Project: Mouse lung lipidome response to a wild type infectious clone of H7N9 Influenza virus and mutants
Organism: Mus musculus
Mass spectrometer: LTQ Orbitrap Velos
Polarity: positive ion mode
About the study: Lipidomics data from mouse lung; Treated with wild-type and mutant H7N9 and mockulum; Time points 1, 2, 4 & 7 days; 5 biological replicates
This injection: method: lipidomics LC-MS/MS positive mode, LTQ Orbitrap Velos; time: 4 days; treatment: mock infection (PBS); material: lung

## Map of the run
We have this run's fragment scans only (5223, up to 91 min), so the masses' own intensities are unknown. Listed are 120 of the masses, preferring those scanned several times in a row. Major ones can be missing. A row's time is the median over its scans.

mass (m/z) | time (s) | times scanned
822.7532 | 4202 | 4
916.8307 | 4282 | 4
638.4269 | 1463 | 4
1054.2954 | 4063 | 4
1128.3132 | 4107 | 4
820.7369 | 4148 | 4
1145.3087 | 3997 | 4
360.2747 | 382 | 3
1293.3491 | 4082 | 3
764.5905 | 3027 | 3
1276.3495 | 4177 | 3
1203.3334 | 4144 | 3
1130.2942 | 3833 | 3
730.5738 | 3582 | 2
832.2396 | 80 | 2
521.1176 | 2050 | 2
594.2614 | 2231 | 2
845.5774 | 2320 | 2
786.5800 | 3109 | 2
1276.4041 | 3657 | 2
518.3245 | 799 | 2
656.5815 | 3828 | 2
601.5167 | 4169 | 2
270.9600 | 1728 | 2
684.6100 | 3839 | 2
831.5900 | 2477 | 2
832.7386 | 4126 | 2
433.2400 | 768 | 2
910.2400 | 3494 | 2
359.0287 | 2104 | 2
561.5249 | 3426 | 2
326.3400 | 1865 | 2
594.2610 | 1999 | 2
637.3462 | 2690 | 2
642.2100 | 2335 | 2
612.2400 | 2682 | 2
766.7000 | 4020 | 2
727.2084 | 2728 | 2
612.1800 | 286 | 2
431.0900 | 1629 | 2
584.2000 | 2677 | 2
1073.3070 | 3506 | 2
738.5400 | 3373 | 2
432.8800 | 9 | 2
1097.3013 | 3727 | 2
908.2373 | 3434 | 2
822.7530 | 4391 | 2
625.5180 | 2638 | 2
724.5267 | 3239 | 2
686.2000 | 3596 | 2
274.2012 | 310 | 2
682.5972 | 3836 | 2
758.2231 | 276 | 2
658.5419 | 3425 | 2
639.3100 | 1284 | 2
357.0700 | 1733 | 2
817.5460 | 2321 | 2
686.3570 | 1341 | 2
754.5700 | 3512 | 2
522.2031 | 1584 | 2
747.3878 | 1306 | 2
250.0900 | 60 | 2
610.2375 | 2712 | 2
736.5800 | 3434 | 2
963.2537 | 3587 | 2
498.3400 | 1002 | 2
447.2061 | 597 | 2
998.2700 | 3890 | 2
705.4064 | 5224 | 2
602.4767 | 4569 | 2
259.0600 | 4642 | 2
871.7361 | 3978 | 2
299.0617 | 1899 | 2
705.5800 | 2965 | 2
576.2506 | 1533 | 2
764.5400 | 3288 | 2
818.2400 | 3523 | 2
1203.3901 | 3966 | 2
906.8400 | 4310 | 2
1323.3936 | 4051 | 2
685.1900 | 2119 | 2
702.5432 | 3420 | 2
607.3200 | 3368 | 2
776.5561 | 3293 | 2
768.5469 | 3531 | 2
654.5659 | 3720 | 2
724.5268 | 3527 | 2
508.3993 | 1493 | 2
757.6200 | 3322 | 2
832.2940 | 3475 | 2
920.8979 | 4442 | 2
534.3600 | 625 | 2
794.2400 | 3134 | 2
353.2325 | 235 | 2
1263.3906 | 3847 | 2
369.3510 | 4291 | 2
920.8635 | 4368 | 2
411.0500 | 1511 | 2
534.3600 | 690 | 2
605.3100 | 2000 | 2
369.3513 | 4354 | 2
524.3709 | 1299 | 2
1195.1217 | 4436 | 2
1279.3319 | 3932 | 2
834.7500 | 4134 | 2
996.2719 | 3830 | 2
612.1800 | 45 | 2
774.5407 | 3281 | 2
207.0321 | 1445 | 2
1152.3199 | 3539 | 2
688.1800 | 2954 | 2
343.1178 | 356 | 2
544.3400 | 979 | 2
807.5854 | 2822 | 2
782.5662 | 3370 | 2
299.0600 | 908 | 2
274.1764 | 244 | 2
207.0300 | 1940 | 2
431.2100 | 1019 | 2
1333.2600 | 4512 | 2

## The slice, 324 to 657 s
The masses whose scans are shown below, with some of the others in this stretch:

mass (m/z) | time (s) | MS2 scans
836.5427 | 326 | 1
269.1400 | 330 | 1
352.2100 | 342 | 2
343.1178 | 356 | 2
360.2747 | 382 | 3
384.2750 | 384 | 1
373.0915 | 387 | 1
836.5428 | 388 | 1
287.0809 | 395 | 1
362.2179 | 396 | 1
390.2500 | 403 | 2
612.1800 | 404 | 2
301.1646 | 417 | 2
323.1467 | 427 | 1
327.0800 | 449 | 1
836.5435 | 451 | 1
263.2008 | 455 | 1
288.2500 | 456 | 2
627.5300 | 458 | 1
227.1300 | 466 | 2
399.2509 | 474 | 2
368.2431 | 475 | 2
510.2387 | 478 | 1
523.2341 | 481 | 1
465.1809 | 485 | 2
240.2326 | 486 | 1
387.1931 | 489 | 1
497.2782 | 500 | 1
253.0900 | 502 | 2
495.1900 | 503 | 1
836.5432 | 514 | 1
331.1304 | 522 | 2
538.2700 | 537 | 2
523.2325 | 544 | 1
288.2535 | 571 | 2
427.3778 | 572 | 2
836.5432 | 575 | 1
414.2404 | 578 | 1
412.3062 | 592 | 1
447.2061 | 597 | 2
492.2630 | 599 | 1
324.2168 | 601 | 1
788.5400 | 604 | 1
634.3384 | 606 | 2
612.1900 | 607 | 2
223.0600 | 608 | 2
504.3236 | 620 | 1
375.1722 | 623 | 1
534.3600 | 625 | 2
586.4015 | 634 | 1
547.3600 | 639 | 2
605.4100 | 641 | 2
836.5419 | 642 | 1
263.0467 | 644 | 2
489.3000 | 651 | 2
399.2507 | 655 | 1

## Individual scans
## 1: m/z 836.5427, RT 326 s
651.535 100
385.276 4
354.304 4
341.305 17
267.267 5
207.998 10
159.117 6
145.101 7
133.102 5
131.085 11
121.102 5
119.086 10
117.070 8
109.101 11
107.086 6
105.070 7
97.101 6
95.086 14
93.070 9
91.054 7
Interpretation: Level 3: PS 40:6 | C46H78NO10P | [M+H]+. Only the total of carbons and double bonds is known.
Peaks: m/z 91.054 C7H7+ | m/z 93.070 C7H9+ | m/z 95.086 C7H11+ | m/z 97.101 C7H13+ | m/z 105.070 C8H9+ | m/z 107.086 C8H11+ | m/z 109.101 C8H13+ | m/z 117.070 C9H9+ | m/z 119.086 C9H11+ | m/z 121.102 C9H13+ | m/z 131.085 C10H11+ | m/z 133.102 C10H13+ | m/z 145.101 C11H13+ | m/z 159.117 C12H15+ | m/z 341.305 C21H41O3+ | m/z 385.276 C25H37O3+

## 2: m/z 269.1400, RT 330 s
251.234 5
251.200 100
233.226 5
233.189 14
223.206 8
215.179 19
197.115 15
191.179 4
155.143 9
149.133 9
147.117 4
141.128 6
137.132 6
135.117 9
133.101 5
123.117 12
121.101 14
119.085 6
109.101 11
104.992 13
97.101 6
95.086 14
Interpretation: Low-mass fragments fit 149.133 C11H17+, 141.128 C9H17O+, 137.132 C10H17+, 135.117 C10H15+, 133.101 C10H13+, 123.117 C9H15+, 121.101 C9H13+, 119.085 C9H11+, 109.101 C8H13+, 97.101 C7H13+, 95.086 C7H11+. Formula: undetermined. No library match.

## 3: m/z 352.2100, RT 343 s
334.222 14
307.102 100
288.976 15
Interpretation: Ion formula probably C19H30NO5+. A better scan would help confirm this. Much of the strong signal is not assigned to this ion.

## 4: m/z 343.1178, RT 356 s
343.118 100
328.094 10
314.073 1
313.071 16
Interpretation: Ion formula C19H19O6+; adduct and structure open. (p = 0.99).
Possible structures for C19H18O6 [M+H]+ (probability): 6-Demethoxytangeretin, COc1ccc(-c2cc(=O)c3c(OC)cc(OC)c(OC)c3o2)cc1: 0.12 | Scutellarein tetramethyl ether, COc1ccc(-c2cc(=O)c3c(OC)c(OC)c(OC)cc3o2)cc1: 0.07 | none of these: 0.81
Peaks: m/z 313.071 C17H13O6+ (C2H6 lost) | m/z 328.094 C18H16O6+• | m/z 343.118 C19H19O6+ (precursor)

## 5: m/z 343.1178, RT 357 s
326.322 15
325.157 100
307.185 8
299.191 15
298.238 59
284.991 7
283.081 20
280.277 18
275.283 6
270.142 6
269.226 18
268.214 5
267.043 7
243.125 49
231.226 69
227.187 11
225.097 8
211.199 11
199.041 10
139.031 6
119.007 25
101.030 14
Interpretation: Ion formula C19H19O6+; adduct and structure open. A better scan would help confirm this. Much of the strong signal is not assigned to this ion.

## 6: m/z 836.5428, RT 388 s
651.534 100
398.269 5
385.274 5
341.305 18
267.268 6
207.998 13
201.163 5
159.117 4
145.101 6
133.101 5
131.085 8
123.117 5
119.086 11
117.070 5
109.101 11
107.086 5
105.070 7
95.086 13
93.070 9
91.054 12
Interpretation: Level 3: PS 40:6 | C46H78NO10P | [M+H]+.
Peaks: m/z 91.054 C7H7+ | m/z 93.070 C7H9+ | m/z 95.086 C7H11+ | m/z 105.070 C8H9+ | m/z 107.086 C8H11+ | m/z 109.101 C8H13+ | m/z 117.070 C9H9+ | m/z 119.086 C9H11+ | m/z 123.117 C9H15+ | m/z 131.085 C10H11+ | m/z 133.101 C10H13+ | m/z 145.101 C11H13+ | m/z 159.117 C12H15+ | m/z 201.163 C15H21+ | m/z 267.268 C18H35O+ | m/z 341.305 C21H41O3+ | m/z 385.274 C25H37O3+

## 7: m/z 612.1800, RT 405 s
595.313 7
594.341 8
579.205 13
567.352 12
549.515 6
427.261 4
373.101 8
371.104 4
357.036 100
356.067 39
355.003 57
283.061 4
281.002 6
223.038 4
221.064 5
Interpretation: Likely siloxane background ion. A better scan would help confirm this. (p = 0.93)

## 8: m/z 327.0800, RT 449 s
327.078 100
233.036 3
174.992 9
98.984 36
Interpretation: Ion formula probably C11H16N2NaO8+. The call may need more than this one scan. (p = 0.52).
Possible structures for C11H16N2O8 [M+Na]+ (probability): spaglumic acid, CC(=O)NC(CC(=O)O)C(=O)NC(CCC(=O)O)C(=O)O: 0.07 | CC(=O)NC(CC(=O)NC(CCC(=O)O)C(=O)O)C(=O)O: 0.04 | none of these: 0.89

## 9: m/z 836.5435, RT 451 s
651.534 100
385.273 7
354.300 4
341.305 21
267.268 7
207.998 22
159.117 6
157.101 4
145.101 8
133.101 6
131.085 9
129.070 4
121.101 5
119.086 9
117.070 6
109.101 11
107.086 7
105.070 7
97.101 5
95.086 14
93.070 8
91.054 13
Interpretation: [M+H]+ of PS 40:6, C46H78NO10P (rule-based lipid annotation).
Peaks: m/z 91.054 C7H7+ | m/z 93.070 C7H9+ | m/z 95.086 C7H11+ | m/z 97.101 C7H13+ | m/z 105.070 C8H9+ | m/z 107.086 C8H11+ | m/z 109.101 C8H13+ | m/z 117.070 C9H9+ | m/z 119.086 C9H11+ | m/z 121.101 C9H13+ | m/z 129.070 C10H9+ | m/z 131.085 C10H11+ | m/z 133.101 C10H13+ | m/z 145.101 C11H13+ | m/z 157.101 C12H13+ | m/z 159.117 C12H15+ | m/z 267.268 C18H35O+ | m/z 341.305 C21H41O3+ | m/z 354.300 C21H40NO3+

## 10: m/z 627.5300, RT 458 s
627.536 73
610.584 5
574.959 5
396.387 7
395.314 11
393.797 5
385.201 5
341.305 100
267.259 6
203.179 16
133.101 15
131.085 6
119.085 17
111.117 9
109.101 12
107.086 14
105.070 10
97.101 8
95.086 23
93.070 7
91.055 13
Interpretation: Low-mass fragments fit 133.101 C10H13+, 119.085 C9H11+, 111.117 C8H15+, 109.101 C8H13+, 107.086 C8H11+, 105.070 C8H9+, 97.101 C7H13+, 95.086 C7H11+, 93.070 C7H9+, 91.055 C7H7+. Ranked ion formulas (unconfirmed): C36H71N2O6+, score 0.50. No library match.

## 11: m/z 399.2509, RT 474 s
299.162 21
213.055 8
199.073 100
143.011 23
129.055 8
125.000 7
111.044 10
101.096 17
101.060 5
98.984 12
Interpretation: C18H39O7P, [M+H]+: Tri(butoxyethyl)phosphate or an isomer (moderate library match). CCCCOCCOP(=O)(OCCOCCCC)OCCOCCCC. Belongs to Organic acids and derivatives > Organic phosphoric acids and derivatives.
Peaks: m/z 98.984 H4O4P+ | m/z 101.096 C6H13O+ | m/z 125.000 C2H6O4P+ | m/z 143.011 C2H8O5P+ | m/z 199.073 C6H16O5P+ | m/z 299.162 C12H28O6P+

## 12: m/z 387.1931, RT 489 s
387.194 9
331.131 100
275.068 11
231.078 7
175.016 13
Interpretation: Precursor loses C4H8 to 331.131. Ranked ion formulas (unconfirmed): C19H32O6P+, score 0.48. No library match.

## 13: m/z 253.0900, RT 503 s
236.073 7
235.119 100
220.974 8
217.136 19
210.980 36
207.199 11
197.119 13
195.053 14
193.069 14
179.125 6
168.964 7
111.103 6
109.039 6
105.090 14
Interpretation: Precursor loses C2H4O2 to 193.069. Low-mass fragments fit 109.039 C5H5N2O+. Formula: undetermined. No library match.

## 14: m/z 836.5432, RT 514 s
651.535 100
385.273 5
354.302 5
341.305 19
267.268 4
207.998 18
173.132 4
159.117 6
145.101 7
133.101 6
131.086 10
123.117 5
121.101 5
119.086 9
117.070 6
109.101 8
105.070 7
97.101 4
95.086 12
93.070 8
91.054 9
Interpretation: phosphatidylserine; PS 40:6; C46H78NO10P; [M+H]+. Sum composition; the individual chains are not resolved.
Peaks: m/z 91.054 C7H7+ | m/z 93.070 C7H9+ | m/z 95.086 C7H11+ | m/z 97.101 C7H13+ | m/z 105.070 C8H9+ | m/z 109.101 C8H13+ | m/z 117.070 C9H9+ | m/z 119.086 C9H11+ | m/z 121.101 C9H13+ | m/z 123.117 C9H15+ | m/z 131.086 C10H11+ | m/z 133.101 C10H13+ | m/z 145.101 C11H13+ | m/z 159.117 C12H15+ | m/z 173.132 C13H17+ | m/z 267.268 C18H35O+ | m/z 341.305 C21H41O3+ | m/z 354.302 C21H40NO3+

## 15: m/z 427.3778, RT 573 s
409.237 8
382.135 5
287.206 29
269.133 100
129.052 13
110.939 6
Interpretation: Ion formula C26H51O4+; adduct and structure open. A better scan would help confirm this. Much of the strong signal is not assigned to this ion.

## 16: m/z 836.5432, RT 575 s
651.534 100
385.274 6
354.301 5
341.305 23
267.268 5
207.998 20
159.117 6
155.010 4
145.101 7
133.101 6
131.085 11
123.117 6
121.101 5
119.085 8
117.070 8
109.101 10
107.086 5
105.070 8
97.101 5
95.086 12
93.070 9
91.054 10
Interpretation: PS 40:6, C46H78NO10P, [M+H]+; phosphatidylserine by its class-specific fragments. Only the total of carbons and double bonds is known.
Peaks: m/z 91.054 C7H7+ | m/z 93.070 C7H9+ | m/z 95.086 C7H11+ | m/z 97.101 C7H13+ | m/z 105.070 C8H9+ | m/z 107.086 C8H11+ | m/z 109.101 C8H13+ | m/z 117.070 C9H9+ | m/z 119.085 C9H11+ | m/z 121.101 C9H13+ | m/z 123.117 C9H15+ | m/z 131.085 C10H11+ | m/z 133.101 C10H13+ | m/z 145.101 C11H13+ | m/z 155.010 C3H8O5P+ | m/z 159.117 C12H15+ | m/z 267.268 C18H35O+ | m/z 341.305 C21H41O3+ | m/z 354.301 C21H40NO3+ | m/z 385.274 C25H37O3+

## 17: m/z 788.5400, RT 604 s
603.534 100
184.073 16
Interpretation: [M+H]+ of PS 36:2, C42H78NO10P (rule-based lipid annotation). Only the total of carbons and double bonds is known.
Peaks: m/z 603.534 C39H71O4+

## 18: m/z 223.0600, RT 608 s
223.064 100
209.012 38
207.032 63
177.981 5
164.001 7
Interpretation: Likely siloxane background ion. (p = 0.95)

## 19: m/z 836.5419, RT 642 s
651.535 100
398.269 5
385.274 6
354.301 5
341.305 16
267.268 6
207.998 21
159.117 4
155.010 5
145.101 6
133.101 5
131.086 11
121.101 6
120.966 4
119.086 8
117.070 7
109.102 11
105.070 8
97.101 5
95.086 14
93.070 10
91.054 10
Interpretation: Lipid: PS 40:6 (C46H78NO10P, [M+H]+).
Peaks: m/z 91.054 C7H7+ | m/z 93.070 C7H9+ | m/z 95.086 C7H11+ | m/z 97.101 C7H13+ | m/z 105.070 C8H9+ | m/z 109.102 C8H13+ | m/z 117.070 C9H9+ | m/z 119.086 C9H11+ | m/z 121.101 C9H13+ | m/z 131.086 C10H11+ | m/z 133.101 C10H13+ | m/z 145.101 C11H13+ | m/z 155.010 C3H8O5P+ | m/z 159.117 C12H15+ | m/z 267.268 C18H35O+ | m/z 341.305 C21H41O3+ | m/z 354.301 C21H40NO3+ | m/z 385.274 C25H37O3+

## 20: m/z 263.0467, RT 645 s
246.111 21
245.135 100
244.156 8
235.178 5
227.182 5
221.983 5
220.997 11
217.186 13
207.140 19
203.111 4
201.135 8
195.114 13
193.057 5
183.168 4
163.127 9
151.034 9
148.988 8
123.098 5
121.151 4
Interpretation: Ion formula probably C13H12O4P+. A better scan would help confirm this. Much of the strong signal is not assigned to this ion.

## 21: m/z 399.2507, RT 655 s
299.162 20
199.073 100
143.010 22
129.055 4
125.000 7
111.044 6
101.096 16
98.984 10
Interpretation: Formula C18H39O7P, ion [M+H]+. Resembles Tri(butoxyethyl)phosphate (CCCCOCCOP(=O)(OCCOCCCC)OCCOCCCC) but not peak for peak; possibly an isomer. Belongs to Organic phosphoric acids and derivatives.
Peaks: m/z 125.000 C2H6O4P+ | m/z 143.010 C2H8O5P+ | m/z 199.073 C6H16O5P+ | m/z 299.162 C12H28O6P+

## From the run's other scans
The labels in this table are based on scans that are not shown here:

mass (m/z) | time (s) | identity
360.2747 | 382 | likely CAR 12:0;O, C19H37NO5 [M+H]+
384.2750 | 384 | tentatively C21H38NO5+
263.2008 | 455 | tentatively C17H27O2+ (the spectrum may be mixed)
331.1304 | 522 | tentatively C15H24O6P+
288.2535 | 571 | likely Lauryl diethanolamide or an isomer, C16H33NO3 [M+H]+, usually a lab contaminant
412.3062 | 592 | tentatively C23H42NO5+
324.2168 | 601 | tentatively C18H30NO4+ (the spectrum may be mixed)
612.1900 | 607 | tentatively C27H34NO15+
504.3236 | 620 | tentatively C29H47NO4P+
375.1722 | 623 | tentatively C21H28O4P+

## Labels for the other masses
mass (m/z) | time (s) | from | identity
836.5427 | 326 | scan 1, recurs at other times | PS 40:6, C46H78NO10P [M+H]+ (perhaps background, or a peak's tail)
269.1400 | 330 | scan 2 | unlabelled
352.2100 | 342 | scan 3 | tentatively C19H30NO5+ (the spectrum may be mixed)
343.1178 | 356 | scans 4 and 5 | C19H19O6+
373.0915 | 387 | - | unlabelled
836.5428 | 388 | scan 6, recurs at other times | PS 40:6, C46H78NO10P [M+H]+ (perhaps background, or a peak's tail)
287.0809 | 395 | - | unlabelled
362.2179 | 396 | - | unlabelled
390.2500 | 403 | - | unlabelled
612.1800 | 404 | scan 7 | probably a siloxane background ion
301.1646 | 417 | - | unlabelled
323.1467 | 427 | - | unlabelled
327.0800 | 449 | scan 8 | tentatively C11H16N2NaO8+
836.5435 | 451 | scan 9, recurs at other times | PS 40:6, C46H78NO10P [M+H]+ (perhaps background, or a peak's tail)
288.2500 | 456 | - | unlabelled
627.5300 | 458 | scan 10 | unlabelled
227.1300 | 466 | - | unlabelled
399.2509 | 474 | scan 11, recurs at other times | tentatively Tri(butoxyethyl)phosphate or an isomer, C18H39O7P [M+H]+, usually a lab contaminant (perhaps background, or a peak's tail)
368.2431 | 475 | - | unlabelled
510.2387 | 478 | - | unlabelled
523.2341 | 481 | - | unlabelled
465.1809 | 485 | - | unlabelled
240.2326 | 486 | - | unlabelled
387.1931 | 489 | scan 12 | unlabelled
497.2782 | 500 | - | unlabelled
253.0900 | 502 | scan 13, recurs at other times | unlabelled (perhaps background, or a peak's tail)
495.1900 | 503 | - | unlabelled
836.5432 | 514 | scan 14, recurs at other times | PS 40:6, C46H78NO10P [M+H]+ (perhaps background, or a peak's tail)
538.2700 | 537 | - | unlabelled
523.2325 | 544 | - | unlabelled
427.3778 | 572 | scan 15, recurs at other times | probably C26H51O4+ (the spectrum may be mixed) (perhaps background, or a peak's tail)
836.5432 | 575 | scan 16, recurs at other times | PS 40:6, C46H78NO10P [M+H]+ (perhaps background, or a peak's tail)
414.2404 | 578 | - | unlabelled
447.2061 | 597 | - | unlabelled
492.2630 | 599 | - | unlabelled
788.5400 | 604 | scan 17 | PS 36:2, C42H78NO10P [M+H]+
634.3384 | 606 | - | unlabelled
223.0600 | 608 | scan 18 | probably a siloxane background ion
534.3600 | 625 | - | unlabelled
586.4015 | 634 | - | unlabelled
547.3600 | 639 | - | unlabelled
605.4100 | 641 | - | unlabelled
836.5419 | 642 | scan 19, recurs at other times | PS 40:6, C46H78NO10P [M+H]+ (perhaps background, or a peak's tail)
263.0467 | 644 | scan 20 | tentatively C13H12O4P+ (the spectrum may be mixed)
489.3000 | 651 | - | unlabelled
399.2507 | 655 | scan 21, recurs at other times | tentatively Tri(butoxyethyl)phosphate or an isomer, C18H39O7P [M+H]+, usually a lab contaminant (perhaps background, or a peak's tail)